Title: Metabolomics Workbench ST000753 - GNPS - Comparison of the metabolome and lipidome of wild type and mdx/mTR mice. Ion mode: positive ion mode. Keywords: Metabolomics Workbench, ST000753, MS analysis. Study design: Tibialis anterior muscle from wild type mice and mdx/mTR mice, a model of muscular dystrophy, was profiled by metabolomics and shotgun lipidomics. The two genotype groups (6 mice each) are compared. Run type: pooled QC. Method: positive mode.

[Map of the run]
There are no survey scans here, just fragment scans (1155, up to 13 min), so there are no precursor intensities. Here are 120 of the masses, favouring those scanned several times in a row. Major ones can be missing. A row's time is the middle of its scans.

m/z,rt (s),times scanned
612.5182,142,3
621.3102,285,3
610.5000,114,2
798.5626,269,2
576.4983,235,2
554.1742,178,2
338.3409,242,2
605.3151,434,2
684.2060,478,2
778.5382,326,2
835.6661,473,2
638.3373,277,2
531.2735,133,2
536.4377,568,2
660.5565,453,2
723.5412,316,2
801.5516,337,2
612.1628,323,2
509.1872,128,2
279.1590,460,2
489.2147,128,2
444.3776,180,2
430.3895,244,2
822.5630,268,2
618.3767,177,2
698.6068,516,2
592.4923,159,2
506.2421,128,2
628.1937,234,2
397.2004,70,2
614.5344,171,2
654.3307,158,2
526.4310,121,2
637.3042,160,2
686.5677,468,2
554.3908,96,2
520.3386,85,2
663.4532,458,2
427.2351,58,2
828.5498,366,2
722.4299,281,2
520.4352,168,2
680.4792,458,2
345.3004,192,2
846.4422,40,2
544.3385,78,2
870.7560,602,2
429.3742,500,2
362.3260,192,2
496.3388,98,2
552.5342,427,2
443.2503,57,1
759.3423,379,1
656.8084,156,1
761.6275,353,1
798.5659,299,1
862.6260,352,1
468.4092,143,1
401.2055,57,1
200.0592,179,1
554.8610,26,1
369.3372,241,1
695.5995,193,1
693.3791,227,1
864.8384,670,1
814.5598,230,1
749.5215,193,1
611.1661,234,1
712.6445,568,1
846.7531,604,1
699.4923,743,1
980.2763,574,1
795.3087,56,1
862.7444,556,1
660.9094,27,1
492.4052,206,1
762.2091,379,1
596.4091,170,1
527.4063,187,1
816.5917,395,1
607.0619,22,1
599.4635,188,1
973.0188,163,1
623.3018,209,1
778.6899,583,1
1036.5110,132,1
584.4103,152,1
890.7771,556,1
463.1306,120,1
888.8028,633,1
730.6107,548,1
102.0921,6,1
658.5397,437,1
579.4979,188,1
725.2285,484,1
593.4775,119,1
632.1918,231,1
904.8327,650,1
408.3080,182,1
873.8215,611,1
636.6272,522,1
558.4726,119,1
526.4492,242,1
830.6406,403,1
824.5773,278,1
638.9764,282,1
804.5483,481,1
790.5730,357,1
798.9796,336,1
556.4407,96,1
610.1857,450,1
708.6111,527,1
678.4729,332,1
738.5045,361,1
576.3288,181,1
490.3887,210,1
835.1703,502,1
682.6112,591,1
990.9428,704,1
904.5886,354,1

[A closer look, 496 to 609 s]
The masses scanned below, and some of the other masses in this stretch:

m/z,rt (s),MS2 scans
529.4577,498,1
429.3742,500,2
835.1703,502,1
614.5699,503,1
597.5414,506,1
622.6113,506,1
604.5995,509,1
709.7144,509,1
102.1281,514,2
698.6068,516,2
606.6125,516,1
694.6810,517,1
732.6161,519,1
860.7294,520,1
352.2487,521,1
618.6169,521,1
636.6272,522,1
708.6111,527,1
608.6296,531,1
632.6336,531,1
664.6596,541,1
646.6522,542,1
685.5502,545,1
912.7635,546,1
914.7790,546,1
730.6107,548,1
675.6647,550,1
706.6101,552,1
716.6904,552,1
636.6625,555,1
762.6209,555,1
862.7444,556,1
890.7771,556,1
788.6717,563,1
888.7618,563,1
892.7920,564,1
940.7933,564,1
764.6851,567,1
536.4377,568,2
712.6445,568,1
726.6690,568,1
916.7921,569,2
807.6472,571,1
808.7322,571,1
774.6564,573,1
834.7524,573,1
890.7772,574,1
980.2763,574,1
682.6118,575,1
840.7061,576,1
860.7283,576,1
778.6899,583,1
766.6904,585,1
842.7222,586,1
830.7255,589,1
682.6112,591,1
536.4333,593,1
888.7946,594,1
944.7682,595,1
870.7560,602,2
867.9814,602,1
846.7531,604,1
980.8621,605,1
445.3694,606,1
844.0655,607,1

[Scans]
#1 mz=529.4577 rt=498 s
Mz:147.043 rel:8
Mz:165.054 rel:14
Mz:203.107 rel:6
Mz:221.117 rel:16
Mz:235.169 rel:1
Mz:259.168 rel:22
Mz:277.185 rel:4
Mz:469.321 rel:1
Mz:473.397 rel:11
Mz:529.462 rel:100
Tentatively CCCCCCCCCCCCCCCCCCOC(=O)C=Cc1cc(C(C)(C)C)c(O)c(C(C)(C)C)c1 or a related isomer (C35H60O3, [M+H]+). Estimated probability 0.67.
Peaks: 147.043 C9H7O2+; 165.054 C9H9O3+; 203.107 C13H15O2+; 221.117 C13H17O3+; 259.168 C17H23O2+; 473.397 C31H53O3+ (loss of C4H8); 529.462 C35H61O3+ (precursor)

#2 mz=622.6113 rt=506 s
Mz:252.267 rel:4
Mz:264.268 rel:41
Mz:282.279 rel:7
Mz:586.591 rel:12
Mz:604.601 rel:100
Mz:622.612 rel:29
Level 3: Cer 18:1;O2/22:0 | C40H79NO3 | [M+H]+. Double-bond positions are not determined.
Peaks: 252.267 C17H34N+; 264.268 C18H34N+; 282.279 C18H36NO+; 586.591 C40H76NO+ (loss of 2 H2O); 604.601 C40H78NO2+ (loss of H2O); 622.612 C40H80NO3+ (precursor)

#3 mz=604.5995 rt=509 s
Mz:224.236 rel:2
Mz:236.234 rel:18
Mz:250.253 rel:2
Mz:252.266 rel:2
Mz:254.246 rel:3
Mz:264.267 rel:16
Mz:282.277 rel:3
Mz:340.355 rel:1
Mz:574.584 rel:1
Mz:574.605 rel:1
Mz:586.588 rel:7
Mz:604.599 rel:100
Elutes with scan 2, and the two masses fit one molecule, C40H79NO3, as [M+H]+ there and [M+H-H2O]+ here. So this ion is probably C40H78NO2+.
Peaks: 224.236 C15H30N+; 250.253 C17H32N+; 254.246 C16H32NO+; 264.267 C18H34N+; 586.588 C40H76NO+ (loss of H2O); 604.599 C40H78NO2+ (precursor)

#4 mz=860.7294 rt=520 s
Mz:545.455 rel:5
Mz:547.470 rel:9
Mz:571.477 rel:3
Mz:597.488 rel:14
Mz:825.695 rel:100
C53H98NO7+; most likely C53H94O7 as [M+NH4]+. No structure assigned. Estimated probability 0.94.
Peaks: 545.455 C35H61O4+; 547.470 C35H63O4+; 825.695 C53H93O6+ (loss of H2O + NH3)

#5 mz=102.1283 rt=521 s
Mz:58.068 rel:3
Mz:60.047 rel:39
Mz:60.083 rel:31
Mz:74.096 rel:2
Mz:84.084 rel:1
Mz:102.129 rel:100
Best ion formula, uncertain: C6H16N+.

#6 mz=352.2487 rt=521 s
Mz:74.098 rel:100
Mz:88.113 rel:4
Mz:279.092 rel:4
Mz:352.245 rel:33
Best ion formula, uncertain: C20H34NO4+. A better scan would help confirm this.

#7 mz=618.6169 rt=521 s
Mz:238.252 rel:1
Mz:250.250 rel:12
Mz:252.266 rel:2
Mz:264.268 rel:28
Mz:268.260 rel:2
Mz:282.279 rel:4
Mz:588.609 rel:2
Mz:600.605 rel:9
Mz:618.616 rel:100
The ion is C41H80NO2+. Estimated probability 1.00.
Peaks: 238.252 C16H32N+; 264.268 C18H34N+; 282.279 C18H36NO+; 588.609 C40H78NO+ (loss of CH2O); 600.605 C41H78NO+ (loss of H2O); 618.616 C41H80NO2+ (precursor)

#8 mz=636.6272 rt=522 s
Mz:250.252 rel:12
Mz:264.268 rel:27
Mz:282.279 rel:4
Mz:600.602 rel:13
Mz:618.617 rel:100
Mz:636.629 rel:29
Tentatively the lipid Cer 41:1;O2 (C41H81NO3, [M+H]+). Estimated probability 0.55.
Peaks: 250.252 C17H32N+; 264.268 C18H34N+; 282.279 C18H36NO+; 618.617 C41H80NO2+ (loss of H2O); 636.629 C41H82NO3+ (precursor)

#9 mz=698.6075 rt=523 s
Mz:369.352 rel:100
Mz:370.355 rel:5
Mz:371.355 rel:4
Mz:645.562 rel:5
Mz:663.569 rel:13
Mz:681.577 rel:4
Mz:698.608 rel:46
C45H80NO4+; most likely C45H76O4 as [M+NH4]+. No structure assigned. Estimated probability 0.97.
Peaks: 369.352 C27H45+; 645.562 C45H73O2+ (loss of 2 H2O + NH3); 663.569 C45H75O3+ (loss of H2O + NH3); 698.608 C45H80NO4+ (precursor)

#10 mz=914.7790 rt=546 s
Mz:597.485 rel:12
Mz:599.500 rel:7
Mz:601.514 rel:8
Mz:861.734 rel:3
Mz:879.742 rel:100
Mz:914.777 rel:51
C57H104NO7+; most likely C57H100O7 as [M+NH4]+. No structure assigned. Estimated probability 0.98.
Peaks: 597.485 C39H65O4+; 599.500 C39H67O4+; 879.742 C57H99O6+ (loss of H2O + NH3); 914.777 C57H104NO7+ (precursor)

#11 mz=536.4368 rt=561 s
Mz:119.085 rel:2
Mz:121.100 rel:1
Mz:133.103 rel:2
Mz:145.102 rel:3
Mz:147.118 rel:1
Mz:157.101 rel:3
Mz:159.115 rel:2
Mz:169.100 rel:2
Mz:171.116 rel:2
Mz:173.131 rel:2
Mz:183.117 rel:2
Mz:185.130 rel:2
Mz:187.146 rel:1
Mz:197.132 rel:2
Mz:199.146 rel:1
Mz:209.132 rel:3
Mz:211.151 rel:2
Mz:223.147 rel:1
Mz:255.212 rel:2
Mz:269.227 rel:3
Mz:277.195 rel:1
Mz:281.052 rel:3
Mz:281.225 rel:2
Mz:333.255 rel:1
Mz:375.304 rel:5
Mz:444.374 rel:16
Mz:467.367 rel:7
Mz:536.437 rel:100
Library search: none. Formula: undetermined. Low-mass fragments fit 157.101 C12H13+, 145.102 C11H13+, 121.100 C9H13+.

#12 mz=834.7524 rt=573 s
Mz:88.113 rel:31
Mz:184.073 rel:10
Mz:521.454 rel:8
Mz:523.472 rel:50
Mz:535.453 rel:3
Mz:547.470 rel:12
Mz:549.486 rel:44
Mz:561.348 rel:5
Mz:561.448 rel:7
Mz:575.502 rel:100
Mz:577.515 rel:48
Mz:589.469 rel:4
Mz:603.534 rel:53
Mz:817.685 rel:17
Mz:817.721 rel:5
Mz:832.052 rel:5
Best ion formula, uncertain: C52H100NO6+. Estimated probability 0.63.
Peaks: 521.454 C33H61O4+; 523.472 C33H63O4+; 547.470 C35H63O4+; 549.486 C35H65O4+; 575.502 C37H67O4+; 577.515 C37H69O4+; 603.534 C39H71O4+

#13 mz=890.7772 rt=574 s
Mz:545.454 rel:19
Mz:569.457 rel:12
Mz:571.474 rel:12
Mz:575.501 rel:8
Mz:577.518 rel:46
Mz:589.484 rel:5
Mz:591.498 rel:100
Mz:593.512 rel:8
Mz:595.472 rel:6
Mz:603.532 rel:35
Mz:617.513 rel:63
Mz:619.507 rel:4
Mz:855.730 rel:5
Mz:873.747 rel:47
Best ion formula, uncertain: C55H104NO7+.
Peaks: 545.454 C35H61O4+; 575.501 C37H67O4+; 577.518 C37H69O4+; 589.484 C37H65O5+; 591.498 C37H67O5+; 593.512 C37H69O5+; 603.532 C39H71O4+; 617.513 C39H69O5+

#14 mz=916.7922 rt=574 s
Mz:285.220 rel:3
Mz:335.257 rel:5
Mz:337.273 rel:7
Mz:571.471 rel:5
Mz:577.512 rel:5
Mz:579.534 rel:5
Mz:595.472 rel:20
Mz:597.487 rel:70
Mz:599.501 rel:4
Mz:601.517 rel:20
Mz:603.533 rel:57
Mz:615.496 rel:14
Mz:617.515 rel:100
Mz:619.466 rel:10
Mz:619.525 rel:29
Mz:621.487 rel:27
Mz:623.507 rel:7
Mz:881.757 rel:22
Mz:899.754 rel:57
C57H106NO7+; most likely C57H102O7 as [M+NH4]+. No structure assigned. Estimated probability 0.95.
Peaks: 335.257 C21H35O3+; 337.273 C21H37O3+; 571.471 C37H63O4+; 579.534 C37H71O4+; 599.501 C39H67O4+; 601.517 C39H69O4+; 603.533 C39H71O4+; 615.496 C39H67O5+; 617.515 C39H69O5+; 881.757 C57H101O6+ (loss of H2O + NH3)

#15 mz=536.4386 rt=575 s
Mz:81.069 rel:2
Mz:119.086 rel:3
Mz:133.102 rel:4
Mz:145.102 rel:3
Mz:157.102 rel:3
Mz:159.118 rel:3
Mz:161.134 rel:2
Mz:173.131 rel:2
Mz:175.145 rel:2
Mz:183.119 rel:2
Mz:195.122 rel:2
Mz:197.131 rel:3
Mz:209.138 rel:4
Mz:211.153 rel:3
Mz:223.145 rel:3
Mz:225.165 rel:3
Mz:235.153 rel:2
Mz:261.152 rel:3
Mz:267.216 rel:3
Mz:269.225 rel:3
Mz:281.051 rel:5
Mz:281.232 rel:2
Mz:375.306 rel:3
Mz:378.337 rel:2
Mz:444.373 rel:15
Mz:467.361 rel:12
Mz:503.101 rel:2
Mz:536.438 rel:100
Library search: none. Formula: undetermined. Low-mass fragments fit 157.102 C12H13+, 133.102 C10H13+, 119.086 C9H11+, 81.069 C6H9+.

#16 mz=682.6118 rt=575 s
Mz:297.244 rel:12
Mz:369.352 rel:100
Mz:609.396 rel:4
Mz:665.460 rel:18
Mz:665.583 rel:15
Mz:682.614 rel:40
Lipid CE 18:2;O (C45H76O3, [M+NH4]+); chains and positions are not fixed. Estimated probability 0.97.
Peaks: 297.244 C18H33O3+; 369.352 C27H45+; 665.583 C45H77O3+ (loss of NH3); 682.614 C45H80NO3+ (precursor)

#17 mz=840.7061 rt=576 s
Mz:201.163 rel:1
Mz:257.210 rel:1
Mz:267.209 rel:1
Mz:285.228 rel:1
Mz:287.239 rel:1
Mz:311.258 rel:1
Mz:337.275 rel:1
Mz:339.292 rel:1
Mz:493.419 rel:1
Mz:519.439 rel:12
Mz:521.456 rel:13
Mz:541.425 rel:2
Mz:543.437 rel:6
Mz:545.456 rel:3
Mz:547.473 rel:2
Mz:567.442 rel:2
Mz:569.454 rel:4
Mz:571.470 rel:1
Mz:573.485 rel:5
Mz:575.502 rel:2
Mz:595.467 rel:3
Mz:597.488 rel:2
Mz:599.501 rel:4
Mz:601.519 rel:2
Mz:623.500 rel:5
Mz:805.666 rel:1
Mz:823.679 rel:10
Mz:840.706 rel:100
[M+NH4]+ of TG 50:6, C53H90O6 (rule-based lipid annotation).
Peaks: 201.163 C15H21+; 257.210 C15H29O3+; 267.209 C20H27+; 311.258 C19H35O3+; 337.275 C21H37O3+; 519.439 C33H59O4+; 521.456 C33H61O4+; 541.425 C35H57O4+; 543.437 C35H59O4+; 545.456 C35H61O4+; 547.473 C35H63O4+; 567.442 C37H59O4+; 569.454 C37H61O4+; 571.470 C37H63O4+; 573.485 C37H65O4+; 575.502 C37H67O4+; 597.488 C39H65O4+; 599.501 C39H67O4+; 601.519 C39H69O4+; 623.500 C41H67O4+; 805.666 C53H89O5+ (loss of H2O + NH3); 823.679 C53H91O6+ (loss of NH3); 840.706 C53H94NO6+ (precursor)

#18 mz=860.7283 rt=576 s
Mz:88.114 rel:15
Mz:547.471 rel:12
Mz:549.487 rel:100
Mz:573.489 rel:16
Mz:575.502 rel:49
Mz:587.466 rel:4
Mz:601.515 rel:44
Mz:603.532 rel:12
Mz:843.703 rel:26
Best ion formula, uncertain: C53H98NO7+.
Peaks: 547.471 C35H63O4+; 549.487 C35H65O4+; 573.489 C37H65O4+; 575.502 C37H67O4+; 587.466 C37H63O5+; 603.532 C39H71O4+; 843.703 C53H95O7+ (loss of NH3)

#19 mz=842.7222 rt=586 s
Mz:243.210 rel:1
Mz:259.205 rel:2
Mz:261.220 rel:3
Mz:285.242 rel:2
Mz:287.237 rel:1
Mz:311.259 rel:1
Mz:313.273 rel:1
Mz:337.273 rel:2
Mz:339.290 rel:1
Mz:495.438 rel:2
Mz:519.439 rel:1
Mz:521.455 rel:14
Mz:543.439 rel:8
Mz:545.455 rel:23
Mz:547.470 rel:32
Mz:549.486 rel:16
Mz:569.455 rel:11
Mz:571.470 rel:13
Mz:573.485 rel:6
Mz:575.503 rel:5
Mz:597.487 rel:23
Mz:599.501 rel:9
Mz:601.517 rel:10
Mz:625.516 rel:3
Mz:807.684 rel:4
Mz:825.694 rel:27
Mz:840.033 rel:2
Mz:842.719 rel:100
triacylglycerol; TG 50:5; C53H92O6; [M+NH4]+.
Peaks: 243.210 C18H27+; 259.205 C18H27O+; 261.220 C18H29O+; 285.242 C17H33O3+; 311.259 C19H35O3+; 313.273 C19H37O3+; 337.273 C21H37O3+; 339.290 C21H39O3+; 495.438 C31H59O4+; 519.439 C33H59O4+; 521.455 C33H61O4+; 543.439 C35H59O4+; 545.455 C35H61O4+; 547.470 C35H63O4+; 549.486 C35H65O4+; 569.455 C37H61O4+; 571.470 C37H63O4+; 573.485 C37H65O4+; 575.503 C37H67O4+; 597.487 C39H65O4+; 599.501 C39H67O4+; 601.517 C39H69O4+; 625.516 C41H69O4+; 807.684 C53H91O5+ (loss of H2O + NH3); 825.694 C53H93O6+ (loss of NH3); 842.719 C53H96NO6+ (precursor)

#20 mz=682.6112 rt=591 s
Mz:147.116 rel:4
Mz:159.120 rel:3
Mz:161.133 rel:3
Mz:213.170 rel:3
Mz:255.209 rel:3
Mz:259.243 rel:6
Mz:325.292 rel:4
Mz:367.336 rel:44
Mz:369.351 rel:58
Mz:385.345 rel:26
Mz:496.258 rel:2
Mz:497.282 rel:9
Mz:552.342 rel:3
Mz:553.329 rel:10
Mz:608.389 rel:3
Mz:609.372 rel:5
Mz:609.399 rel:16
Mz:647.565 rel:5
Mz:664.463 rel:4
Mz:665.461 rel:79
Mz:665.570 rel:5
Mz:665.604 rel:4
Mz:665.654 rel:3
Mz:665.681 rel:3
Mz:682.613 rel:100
Best ion formula, uncertain: C45H80NO3+. Estimated probability 0.89.
Peaks: 147.116 C11H15+; 259.243 C19H31+; 367.336 C27H43+; 369.351 C27H45+; 385.345 C27H45O+; 682.613 C45H80NO3+ (precursor)

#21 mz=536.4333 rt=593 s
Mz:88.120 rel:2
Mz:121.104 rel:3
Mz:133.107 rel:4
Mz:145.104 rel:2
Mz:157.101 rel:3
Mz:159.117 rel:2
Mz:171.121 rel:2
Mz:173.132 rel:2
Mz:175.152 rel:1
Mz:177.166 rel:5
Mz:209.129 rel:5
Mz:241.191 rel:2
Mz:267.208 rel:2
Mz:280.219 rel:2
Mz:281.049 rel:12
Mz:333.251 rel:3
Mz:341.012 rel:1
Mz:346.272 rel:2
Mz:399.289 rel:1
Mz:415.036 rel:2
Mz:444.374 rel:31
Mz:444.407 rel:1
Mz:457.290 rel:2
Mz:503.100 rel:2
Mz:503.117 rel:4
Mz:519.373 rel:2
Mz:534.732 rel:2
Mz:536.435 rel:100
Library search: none. Formula: undetermined. Low-mass fragments fit 173.132 C13H17+, 159.117 C12H15+, 157.101 C12H13+.

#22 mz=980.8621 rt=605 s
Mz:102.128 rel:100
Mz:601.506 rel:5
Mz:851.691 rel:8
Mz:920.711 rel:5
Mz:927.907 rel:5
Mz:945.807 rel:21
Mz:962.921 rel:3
Best ion formula, uncertain: C63H114NO6+. A better scan would help confirm this. Estimated probability 0.71.

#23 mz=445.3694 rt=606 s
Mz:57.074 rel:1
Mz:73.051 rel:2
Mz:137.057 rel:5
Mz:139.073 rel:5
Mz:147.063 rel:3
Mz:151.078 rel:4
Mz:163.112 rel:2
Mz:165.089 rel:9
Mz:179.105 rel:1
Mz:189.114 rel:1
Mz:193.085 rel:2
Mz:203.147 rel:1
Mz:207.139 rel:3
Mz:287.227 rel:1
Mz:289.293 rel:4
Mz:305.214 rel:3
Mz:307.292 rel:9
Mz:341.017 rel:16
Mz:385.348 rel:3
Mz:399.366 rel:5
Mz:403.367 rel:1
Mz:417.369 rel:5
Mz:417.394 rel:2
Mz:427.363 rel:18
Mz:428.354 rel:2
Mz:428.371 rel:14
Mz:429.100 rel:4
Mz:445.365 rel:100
Likely siloxane background ion. A better scan would help confirm this. Estimated probability 0.90.

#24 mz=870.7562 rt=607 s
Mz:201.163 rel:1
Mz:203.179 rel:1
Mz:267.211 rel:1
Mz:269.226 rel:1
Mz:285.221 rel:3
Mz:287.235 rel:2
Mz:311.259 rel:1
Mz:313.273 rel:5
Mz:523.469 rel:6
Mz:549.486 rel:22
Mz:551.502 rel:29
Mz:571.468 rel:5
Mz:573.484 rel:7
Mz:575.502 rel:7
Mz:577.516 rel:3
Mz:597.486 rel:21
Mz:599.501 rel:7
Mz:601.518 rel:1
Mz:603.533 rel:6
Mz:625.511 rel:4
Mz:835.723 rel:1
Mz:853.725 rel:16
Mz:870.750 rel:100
Level 3: TG 52:5 | C55H96O6 | [M+NH4]+.
Peaks: 267.211 C20H27+; 269.226 C20H29+; 285.221 C20H29O+; 287.235 C20H31O+; 313.273 C19H37O3+; 523.469 C33H63O4+; 549.486 C35H65O4+; 551.502 C35H67O4+; 575.502 C37H67O4+; 577.516 C37H69O4+; 597.486 C39H65O4+; 599.501 C39H67O4+; 601.518 C39H69O4+; 603.533 C39H71O4+; 853.725 C55H97O6+ (loss of NH3); 870.750 C55H100NO6+ (precursor)

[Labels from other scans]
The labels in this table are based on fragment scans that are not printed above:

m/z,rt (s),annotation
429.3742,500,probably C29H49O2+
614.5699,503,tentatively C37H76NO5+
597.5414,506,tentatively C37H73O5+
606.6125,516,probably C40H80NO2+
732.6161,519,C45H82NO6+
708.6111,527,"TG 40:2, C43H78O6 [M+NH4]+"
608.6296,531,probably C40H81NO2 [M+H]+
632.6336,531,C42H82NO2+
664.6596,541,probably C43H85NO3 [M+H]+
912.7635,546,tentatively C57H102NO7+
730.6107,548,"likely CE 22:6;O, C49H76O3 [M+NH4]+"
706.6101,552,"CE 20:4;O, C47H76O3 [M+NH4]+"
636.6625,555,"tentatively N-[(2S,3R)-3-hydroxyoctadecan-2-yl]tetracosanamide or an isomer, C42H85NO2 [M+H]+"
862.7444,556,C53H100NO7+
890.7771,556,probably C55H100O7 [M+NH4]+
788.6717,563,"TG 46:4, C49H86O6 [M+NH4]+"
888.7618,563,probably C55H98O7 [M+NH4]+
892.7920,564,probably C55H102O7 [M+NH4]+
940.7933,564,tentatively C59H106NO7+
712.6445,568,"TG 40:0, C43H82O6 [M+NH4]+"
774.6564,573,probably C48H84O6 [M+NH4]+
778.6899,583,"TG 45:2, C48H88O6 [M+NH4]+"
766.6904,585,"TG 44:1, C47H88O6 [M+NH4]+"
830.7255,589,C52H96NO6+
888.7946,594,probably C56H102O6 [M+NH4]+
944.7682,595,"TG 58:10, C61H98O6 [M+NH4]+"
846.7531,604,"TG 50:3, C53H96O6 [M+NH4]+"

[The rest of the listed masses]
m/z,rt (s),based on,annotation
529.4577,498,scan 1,"tentatively CCCCCCCCCCCCCCCCCCOC(=O)C=Cc1cc(C(C)(C)C)c(O)c(C(C)(C)C)c1 or an isomer, C35H60O3 [M+H]+, usually a lab contaminant"
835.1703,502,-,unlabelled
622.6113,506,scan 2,"Cer 18:1;O2/22:0, C40H79NO3 [M+H]+"
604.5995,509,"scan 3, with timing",probably [M+H-H2O]+ of the molecule that gives 622.6113 (Cer 18:1;O2/22:0)
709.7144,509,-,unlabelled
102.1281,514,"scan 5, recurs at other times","tentatively C6H16N+ (perhaps background, or a peak's tail)"
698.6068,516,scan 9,probably C45H76O4 [M+NH4]+
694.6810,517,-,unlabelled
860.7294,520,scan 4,probably C53H94O7 [M+NH4]+
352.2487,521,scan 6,tentatively C20H34NO4+
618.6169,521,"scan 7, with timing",probably [M+H-H2O]+ of the molecule that gives 636.6272 (tentatively Cer 41:1;O2)
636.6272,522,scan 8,"tentatively Cer 41:1;O2, C41H81NO3 [M+H]+"
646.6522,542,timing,probably [M+H-H2O]+ of the molecule that gives 664.6596 (C43H85NO3)
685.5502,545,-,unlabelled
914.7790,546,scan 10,probably C57H100O7 [M+NH4]+
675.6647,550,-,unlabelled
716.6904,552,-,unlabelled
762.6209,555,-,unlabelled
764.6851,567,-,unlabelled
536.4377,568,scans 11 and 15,unlabelled
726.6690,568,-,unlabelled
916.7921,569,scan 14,probably C57H102O7 [M+NH4]+
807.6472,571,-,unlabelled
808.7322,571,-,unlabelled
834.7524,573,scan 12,tentatively C52H100NO6+
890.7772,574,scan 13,tentatively C55H104NO7+
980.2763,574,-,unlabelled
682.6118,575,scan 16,"CE 18:2;O, C45H76O3 [M+NH4]+"
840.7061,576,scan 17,"TG 50:6, C53H90O6 [M+NH4]+"
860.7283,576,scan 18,tentatively C53H98NO7+
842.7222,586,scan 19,"TG 50:5, C53H92O6 [M+NH4]+"
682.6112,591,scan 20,tentatively C45H80NO3+
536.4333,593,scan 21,unlabelled
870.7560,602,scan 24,"TG 52:5, C55H96O6 [M+NH4]+"
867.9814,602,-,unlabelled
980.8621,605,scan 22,tentatively C63H114NO6+
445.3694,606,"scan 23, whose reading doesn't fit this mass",unlabelled
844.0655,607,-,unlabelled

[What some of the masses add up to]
- At 506 s, 2 masses probably come from one molecule, Cer 18:1;O2/22:0 (C40H79NO3): 622.6113 [M+H]+ and 604.5995 [M+H-H2O]+.
- At 522 s, 2 masses probably come from one molecule, tentatively Cer 41:1;O2 (C41H81NO3): 636.6272 [M+H]+ and 618.6169 [M+H-H2O]+.
- At 541 s, 2 masses probably come from one molecule, C43H85NO3: 664.6596 [M+H]+ and 646.6522 [M+H-H2O]+.